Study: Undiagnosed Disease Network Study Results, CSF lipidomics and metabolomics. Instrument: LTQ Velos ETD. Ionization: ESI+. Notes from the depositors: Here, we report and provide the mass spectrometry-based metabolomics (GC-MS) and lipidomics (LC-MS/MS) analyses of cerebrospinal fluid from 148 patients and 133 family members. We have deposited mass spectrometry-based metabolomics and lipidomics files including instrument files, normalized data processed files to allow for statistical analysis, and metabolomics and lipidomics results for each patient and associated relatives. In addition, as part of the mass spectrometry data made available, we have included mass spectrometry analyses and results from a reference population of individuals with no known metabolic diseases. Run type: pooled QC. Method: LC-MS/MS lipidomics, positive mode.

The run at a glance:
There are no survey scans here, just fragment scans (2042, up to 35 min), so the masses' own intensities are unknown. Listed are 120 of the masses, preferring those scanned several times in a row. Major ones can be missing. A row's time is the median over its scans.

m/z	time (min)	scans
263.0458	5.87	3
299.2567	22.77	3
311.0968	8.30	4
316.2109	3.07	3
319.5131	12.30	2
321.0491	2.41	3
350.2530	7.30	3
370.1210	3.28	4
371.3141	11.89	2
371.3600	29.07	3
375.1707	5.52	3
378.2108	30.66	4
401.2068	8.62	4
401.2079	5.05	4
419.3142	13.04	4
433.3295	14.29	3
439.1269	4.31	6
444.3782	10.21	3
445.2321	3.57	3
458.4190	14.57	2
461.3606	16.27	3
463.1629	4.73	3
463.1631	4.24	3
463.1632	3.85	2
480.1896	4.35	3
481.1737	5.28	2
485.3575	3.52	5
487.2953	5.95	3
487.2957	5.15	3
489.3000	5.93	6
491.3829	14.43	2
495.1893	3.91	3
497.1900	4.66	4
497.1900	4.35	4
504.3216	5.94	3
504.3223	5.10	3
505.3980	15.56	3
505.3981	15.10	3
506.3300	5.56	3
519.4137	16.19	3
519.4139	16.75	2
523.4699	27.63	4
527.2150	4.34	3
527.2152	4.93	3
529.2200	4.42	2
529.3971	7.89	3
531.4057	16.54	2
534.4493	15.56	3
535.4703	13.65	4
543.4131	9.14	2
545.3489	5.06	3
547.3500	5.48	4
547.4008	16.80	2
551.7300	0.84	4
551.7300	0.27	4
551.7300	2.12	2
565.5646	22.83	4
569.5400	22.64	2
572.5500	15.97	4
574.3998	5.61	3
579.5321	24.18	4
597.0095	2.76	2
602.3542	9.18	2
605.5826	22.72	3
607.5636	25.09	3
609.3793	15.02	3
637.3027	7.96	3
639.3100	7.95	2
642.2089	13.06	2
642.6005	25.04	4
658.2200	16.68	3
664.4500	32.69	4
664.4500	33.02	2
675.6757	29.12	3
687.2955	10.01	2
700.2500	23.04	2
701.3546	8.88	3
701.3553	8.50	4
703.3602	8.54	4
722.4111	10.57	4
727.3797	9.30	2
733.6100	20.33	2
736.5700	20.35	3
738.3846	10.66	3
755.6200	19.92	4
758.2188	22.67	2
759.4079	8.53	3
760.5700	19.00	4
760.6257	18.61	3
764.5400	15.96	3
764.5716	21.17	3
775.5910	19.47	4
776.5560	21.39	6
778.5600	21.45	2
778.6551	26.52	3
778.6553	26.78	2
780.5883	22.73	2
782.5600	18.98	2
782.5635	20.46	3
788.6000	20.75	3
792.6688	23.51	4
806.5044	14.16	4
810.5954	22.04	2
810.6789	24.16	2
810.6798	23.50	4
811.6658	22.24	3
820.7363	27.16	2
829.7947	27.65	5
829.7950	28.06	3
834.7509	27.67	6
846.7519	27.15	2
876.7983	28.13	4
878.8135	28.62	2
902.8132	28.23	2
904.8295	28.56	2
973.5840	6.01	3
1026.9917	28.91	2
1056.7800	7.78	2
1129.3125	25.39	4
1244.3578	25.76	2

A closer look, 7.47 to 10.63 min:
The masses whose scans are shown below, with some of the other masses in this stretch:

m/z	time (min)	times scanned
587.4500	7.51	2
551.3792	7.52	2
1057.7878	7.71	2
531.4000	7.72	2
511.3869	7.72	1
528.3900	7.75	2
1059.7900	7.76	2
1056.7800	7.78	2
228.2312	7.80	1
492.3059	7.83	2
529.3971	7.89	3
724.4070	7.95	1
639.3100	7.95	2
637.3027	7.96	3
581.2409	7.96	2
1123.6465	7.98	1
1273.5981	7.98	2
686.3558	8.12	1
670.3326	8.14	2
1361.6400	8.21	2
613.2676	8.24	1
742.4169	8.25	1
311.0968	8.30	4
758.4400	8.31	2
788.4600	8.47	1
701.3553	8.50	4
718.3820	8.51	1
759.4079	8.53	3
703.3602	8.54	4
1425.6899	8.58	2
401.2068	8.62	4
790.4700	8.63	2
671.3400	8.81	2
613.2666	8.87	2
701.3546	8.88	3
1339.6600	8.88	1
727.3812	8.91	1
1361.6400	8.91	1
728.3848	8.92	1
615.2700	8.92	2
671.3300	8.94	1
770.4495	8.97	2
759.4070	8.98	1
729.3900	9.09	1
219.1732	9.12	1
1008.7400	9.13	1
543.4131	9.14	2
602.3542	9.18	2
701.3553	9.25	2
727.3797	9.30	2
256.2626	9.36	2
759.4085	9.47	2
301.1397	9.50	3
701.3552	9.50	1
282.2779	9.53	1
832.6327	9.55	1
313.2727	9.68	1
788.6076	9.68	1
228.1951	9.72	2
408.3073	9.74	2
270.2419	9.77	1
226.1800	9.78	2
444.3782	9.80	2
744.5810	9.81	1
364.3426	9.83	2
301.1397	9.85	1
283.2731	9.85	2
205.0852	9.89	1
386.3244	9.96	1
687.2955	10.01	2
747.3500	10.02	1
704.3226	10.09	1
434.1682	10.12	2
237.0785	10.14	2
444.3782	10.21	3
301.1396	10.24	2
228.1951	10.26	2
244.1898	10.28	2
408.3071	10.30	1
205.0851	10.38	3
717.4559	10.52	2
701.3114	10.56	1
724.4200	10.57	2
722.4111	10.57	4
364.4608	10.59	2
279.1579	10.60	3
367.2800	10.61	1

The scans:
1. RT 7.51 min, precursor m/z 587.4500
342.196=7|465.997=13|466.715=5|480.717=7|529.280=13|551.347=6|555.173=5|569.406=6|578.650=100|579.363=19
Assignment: Best ion formula, uncertain: C33H63O8+. A better scan would help confirm this. Much of the strong signal is not assigned to this ion.

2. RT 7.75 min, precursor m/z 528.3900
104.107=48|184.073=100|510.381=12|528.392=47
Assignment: Losses from the precursor: H2O to 510.381. Fragments with one fitting formula: 104.107 C5H14NO+. Tentative formulas, best first: C28H55N3O4P+, score 0.09. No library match.

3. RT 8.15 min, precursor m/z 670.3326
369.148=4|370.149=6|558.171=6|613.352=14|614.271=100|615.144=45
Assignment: Best ion formula, uncertain: C36H44N7O6+.
Assigned peaks: 614.271 C32H36N7O6+ loss of C4H8; 369.148 C25H21O3+

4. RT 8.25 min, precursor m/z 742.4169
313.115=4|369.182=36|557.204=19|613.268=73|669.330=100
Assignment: Tentative formulas, best first: C32H65NNaO16+, score 0.26. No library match.

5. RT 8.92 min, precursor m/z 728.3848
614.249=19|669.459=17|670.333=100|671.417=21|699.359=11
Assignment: No formula scored well. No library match.

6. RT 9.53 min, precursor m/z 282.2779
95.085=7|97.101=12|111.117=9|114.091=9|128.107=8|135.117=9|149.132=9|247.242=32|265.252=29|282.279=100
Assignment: Tentatively the lipid FA 18:1 amide (C18H35NO, [M+H]+).
Assigned peaks: 282.279 C18H36NO+ (precursor); 265.252 C18H33O+ loss of NH3; 247.242 C18H31+ loss of H2O + NH3; 149.132 C11H17+; 135.117 C10H15+; 128.107 C7H14NO+; 114.091 C6H12NO+; 111.117 C8H15+; 97.101 C7H13+; 95.085 C7H11+

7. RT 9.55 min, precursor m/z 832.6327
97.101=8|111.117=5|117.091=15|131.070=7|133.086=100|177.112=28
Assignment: [M+NH4]+ of C42H86O14; a weak lead is CCCCCCCCCCCCCCCCOCCOCCOCCOCCOCCOCCOCCOCCOCCOCCOCCOCCOCCO or something close to it. Class: Organooxygen compounds.
Assigned peaks: 177.112 C8H17O4+; 133.086 C6H13O3+; 131.070 C6H11O3+; 117.091 C6H13O2+; 111.117 C8H15+; 97.101 C7H13+

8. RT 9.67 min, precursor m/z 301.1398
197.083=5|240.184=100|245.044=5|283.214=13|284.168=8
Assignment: Composition C16H22NaO4+; not identified further. This ion alone may not settle the call.

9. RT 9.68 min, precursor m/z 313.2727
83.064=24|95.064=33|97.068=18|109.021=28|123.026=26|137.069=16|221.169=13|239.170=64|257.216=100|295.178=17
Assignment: Best ion formula, uncertain: C19H37O3+. A better scan would help confirm this. Much of the strong signal is not assigned to this ion.

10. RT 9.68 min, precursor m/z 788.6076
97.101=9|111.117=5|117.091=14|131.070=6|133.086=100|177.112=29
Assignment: [M+NH4]+ of C40H82O13; a weak lead is CCCCCCCCCCCCCCCCOCCOCCOCCOCCOCCOCCOCCOCCOCCOCCOCCOCCO or something close to it. Class: Organooxygen compounds.
Assigned peaks: 177.112 C8H17O4+; 133.086 C6H13O3+; 131.070 C6H11O3+; 117.091 C6H13O2+; 111.117 C8H15+; 97.101 C7H13+

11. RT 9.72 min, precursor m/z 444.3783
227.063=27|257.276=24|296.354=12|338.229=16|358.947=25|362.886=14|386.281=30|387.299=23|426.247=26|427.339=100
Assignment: Best ion formula, uncertain: C24H50N3O4+. A better scan would help confirm this. Much of the strong signal is not assigned to this ion.

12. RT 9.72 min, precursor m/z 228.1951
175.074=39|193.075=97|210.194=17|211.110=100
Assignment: Best ion formula, uncertain: C13H26NO2+. A better scan would help confirm this. Much of the strong signal is not assigned to this ion.

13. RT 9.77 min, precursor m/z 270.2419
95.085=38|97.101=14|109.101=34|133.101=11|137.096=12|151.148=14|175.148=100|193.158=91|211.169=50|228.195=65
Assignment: Composition C16H32NO2+; not identified further.
Assigned peaks: 228.195 C13H26NO2+ loss of C3H6; 211.169 C13H23O2+ loss of C3H9N; 193.158 C13H21O+; 175.148 C13H19+; 151.148 C11H19+; 137.096 C9H13O+; 133.101 C10H13+; 109.101 C8H13+; 97.101 C7H13+; 95.085 C7H11+

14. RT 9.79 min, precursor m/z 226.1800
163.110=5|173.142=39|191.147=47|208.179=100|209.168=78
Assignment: Composition C13H24NO2+; not identified further. A better scan would help confirm this. Much of the strong signal is not assigned to this ion.

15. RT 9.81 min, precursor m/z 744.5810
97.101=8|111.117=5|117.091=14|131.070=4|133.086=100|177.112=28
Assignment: [M+NH4]+ of C38H78O12; a weak lead is CCCCCCCCCCCCCCCCOCCOCCOCCOCCOCCOCCOCCOCCOCCOCCOCCO or something close to it. Class: Organooxygen compounds.
Assigned peaks: 177.112 C8H17O4+; 133.086 C6H13O3+; 131.070 C6H11O3+; 117.091 C6H13O2+; 111.117 C8H15+; 97.101 C7H13+

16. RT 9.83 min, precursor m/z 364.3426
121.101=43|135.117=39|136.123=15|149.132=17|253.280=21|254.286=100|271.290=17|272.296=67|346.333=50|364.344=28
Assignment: Losses from the precursor: H2O to 346.333. Fragments with one fitting formula: 149.132 C11H17+, 135.117 C10H15+, 121.101 C9H13+. No formula scored well. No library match.

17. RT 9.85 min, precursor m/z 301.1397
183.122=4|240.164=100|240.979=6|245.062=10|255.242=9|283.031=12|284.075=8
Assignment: Composition C16H22NaO4+; not identified further. This ion alone may not settle the call.

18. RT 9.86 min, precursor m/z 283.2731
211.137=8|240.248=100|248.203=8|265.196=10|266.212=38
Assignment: Best ion formula, uncertain: C17H35N2O+. A better scan would help confirm this. Much of the strong signal is not assigned to this ion.

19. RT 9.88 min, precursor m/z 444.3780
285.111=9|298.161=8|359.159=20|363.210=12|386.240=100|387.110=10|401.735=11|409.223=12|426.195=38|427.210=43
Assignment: Best ion formula, uncertain: C24H50N3O4+. A better scan would help confirm this. Much of the strong signal is not assigned to this ion.

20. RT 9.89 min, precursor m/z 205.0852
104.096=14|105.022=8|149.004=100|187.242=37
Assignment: Best ion formula, uncertain: C12H13O3+. A better scan would help confirm this. Much of the strong signal is not assigned to this ion.

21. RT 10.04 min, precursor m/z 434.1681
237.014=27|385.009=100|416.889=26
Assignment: Best ion formula, uncertain: C22H26F2N3O2S+. A better scan would help confirm this. Much of the strong signal is not assigned to this ion.

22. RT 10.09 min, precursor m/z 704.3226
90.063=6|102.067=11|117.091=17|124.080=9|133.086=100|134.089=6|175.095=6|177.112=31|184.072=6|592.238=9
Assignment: Fragments with one fitting formula: 133.086 C6H13O3+, 117.091 C6H13O2+. No formula scored well. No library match.

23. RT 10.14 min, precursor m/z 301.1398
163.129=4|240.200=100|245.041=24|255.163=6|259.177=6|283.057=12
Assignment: Composition C16H22NaO4+; not identified further. This ion alone may not settle the call.

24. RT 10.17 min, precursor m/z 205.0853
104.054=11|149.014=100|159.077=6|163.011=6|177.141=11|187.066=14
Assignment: Best ion formula, uncertain: C12H13O3+. A better scan would help confirm this. Much of the strong signal is not assigned to this ion.

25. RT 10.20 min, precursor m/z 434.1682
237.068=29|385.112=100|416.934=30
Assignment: Best ion formula, uncertain: C22H26F2N3O2S+. A better scan would help confirm this. Much of the strong signal is not assigned to this ion.

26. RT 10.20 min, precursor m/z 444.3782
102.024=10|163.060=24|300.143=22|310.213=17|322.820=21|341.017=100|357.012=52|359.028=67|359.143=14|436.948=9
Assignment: Likely siloxane background ion.

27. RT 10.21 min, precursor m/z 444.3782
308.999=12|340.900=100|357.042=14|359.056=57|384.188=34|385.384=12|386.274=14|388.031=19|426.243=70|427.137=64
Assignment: Likely siloxane background ion. A better scan would help confirm this.

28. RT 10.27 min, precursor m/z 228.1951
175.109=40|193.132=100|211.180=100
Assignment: Composition C13H26NO2+; not identified further. A better scan would help confirm this. Much of the strong signal is not assigned to this ion.

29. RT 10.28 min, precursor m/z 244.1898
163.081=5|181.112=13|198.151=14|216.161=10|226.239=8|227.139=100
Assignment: Composition C13H26NO3+; not identified further. A better scan would help confirm this. Much of the strong signal is not assigned to this ion.

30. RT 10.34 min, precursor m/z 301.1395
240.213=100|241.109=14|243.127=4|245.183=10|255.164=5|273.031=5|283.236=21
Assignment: Composition C16H22NaO4+; not identified further. This ion alone may not settle the call.

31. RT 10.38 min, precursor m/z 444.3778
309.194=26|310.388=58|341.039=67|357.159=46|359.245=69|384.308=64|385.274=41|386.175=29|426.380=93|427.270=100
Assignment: Likely siloxane background ion. A better scan would help confirm this.

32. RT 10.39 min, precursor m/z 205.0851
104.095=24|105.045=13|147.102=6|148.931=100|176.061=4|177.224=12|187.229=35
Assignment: Best ion formula, uncertain: C12H13O3+. A better scan would help confirm this. Much of the strong signal is not assigned to this ion.

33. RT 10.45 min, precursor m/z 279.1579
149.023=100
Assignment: Ion C16H23O4+, likely [M+H]+ of C16H22O4; structure open. Class: Benzene and substituted derivatives.
Structure candidates for C16H22O4 [M+H]+, most likely first: 0.27 Dibutyl phthalate, CCCCOC(=O)c1ccccc1C(=O)OCCCC; 0.07 Diisobutyl phthalate, CC(C)COC(=O)c1ccccc1C(=O)OCC(C)C; 0.07 Octyl hydrogen phthalate, CCCCCCCCOC(=O)c1ccccc1C(=O)O; 0.59 something else
Assigned peaks: 149.023 C8H5O3+

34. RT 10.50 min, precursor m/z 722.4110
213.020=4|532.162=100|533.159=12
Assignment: Best ion formula, uncertain: C42H57N3NaO6+. A better scan would help confirm this. Much of the strong signal is not assigned to this ion.

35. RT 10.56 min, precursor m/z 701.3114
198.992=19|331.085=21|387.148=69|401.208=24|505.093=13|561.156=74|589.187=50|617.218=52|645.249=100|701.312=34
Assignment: Losses from the precursor: C4H8 to 645.249. Tentative formulas, best first: C41H47ClFN2O5+, score 0.84. The first would be C41H46ClFN2O5 as [M+H]+. Under C41H47ClFN2O5+: peaks explained: 645.249 C37H39ClFN2O5+, 617.218 C35H35ClFN2O5+, 589.187 C33H31ClFN2O5+, 561.156 C31H27ClFN2O5+, 505.093 C27H19ClFN2O5+, 401.208 C21H34ClO5+, 198.992 C4H5ClFN2O4+. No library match.

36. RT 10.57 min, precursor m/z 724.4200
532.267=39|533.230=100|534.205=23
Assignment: Best ion formula, uncertain: C42H57N3NaO6+. What was isolated is the M+2 isotope of that ion.

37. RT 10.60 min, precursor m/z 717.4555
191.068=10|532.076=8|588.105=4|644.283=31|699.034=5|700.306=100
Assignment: Best ion formula, uncertain: C42H61N4O6+. A better scan would help confirm this. Much of the strong signal is not assigned to this ion.

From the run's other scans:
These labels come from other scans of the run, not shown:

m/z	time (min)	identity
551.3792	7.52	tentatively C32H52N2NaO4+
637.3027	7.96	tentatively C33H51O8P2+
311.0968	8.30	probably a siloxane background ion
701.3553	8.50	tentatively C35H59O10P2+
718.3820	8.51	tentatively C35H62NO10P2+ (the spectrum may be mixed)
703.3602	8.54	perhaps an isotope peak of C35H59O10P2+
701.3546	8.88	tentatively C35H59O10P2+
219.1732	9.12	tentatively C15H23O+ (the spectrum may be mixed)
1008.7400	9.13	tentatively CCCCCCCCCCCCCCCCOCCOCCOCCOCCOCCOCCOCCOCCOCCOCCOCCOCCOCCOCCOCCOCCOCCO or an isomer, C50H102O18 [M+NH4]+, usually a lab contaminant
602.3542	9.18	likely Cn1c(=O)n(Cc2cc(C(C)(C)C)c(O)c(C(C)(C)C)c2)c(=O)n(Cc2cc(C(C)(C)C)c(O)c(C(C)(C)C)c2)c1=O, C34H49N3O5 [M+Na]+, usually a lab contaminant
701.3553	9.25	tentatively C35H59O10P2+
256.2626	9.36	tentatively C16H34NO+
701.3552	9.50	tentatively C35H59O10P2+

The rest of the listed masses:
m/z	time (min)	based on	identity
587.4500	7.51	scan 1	tentatively C33H63O8+ (the spectrum may be mixed)
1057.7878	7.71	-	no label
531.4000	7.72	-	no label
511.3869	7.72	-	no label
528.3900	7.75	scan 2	no label
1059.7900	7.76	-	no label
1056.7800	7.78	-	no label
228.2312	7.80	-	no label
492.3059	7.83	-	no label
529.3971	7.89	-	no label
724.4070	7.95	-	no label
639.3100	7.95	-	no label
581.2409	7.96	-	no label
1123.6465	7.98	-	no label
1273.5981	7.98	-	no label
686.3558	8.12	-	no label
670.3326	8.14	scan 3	tentatively C36H44N7O6+
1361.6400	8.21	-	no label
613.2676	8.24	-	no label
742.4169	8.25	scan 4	no label
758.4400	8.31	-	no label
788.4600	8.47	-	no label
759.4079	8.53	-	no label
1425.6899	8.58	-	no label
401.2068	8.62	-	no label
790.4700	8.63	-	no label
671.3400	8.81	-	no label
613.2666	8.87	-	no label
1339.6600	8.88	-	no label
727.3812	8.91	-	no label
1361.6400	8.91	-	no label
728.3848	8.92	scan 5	no label
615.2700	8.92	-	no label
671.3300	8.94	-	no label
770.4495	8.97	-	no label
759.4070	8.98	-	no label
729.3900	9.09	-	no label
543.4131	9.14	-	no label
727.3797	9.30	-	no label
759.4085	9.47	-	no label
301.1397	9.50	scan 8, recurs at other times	probably C16H22NaO4+ (perhaps background, or a peak's tail)
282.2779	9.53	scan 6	tentatively FA 18:1 amide, C18H35NO [M+H]+, usually a lab contaminant
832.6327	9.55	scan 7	tentatively CCCCCCCCCCCCCCCCOCCOCCOCCOCCOCCOCCOCCOCCOCCOCCOCCOCCOCCO or an isomer, C42H86O14 [M+NH4]+, usually a lab contaminant
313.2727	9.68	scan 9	tentatively C19H37O3+ (the spectrum may be mixed)
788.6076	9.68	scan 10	tentatively CCCCCCCCCCCCCCCCOCCOCCOCCOCCOCCOCCOCCOCCOCCOCCOCCOCCO or an isomer, C40H82O13 [M+NH4]+, usually a lab contaminant
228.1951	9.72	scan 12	tentatively C13H26NO2+ (the spectrum may be mixed)
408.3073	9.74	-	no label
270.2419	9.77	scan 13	C16H32NO2+
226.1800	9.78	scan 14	probably C13H24NO2+ (the spectrum may be mixed)
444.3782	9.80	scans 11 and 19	tentatively C24H50N3O4+ (the spectrum may be mixed)
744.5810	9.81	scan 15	tentatively CCCCCCCCCCCCCCCCOCCOCCOCCOCCOCCOCCOCCOCCOCCOCCOCCO or an isomer, C38H78O12 [M+NH4]+, usually a lab contaminant
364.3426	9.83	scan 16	no label
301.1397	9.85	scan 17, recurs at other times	probably C16H22NaO4+ (perhaps background, or a peak's tail)
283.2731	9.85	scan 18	tentatively C17H35N2O+ (the spectrum may be mixed)
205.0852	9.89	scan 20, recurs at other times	tentatively C12H13O3+ (the spectrum may be mixed) (perhaps background, or a peak's tail)
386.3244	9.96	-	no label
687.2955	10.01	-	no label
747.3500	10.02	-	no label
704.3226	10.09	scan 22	no label
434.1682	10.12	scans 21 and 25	tentatively C22H26F2N3O2S+ (the spectrum may be mixed)
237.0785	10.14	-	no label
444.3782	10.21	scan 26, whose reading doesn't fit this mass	no label
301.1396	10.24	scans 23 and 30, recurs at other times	probably C16H22NaO4+ (perhaps background, or a peak's tail)
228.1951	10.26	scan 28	probably C13H26NO2+ (the spectrum may be mixed)
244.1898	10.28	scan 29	probably C13H26NO3+ (the spectrum may be mixed)
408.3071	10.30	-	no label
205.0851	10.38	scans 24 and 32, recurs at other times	tentatively C12H13O3+ (the spectrum may be mixed) (perhaps background, or a peak's tail)
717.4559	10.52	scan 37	tentatively C42H61N4O6+ (the spectrum may be mixed)
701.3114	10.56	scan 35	no label
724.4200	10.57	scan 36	perhaps an isotope peak of C42H57N3NaO6+
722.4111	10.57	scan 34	tentatively C42H57N3NaO6+ (the spectrum may be mixed)
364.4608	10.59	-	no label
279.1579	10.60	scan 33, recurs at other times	probably C16H22O4 [M+H]+ (perhaps background, or a peak's tail)
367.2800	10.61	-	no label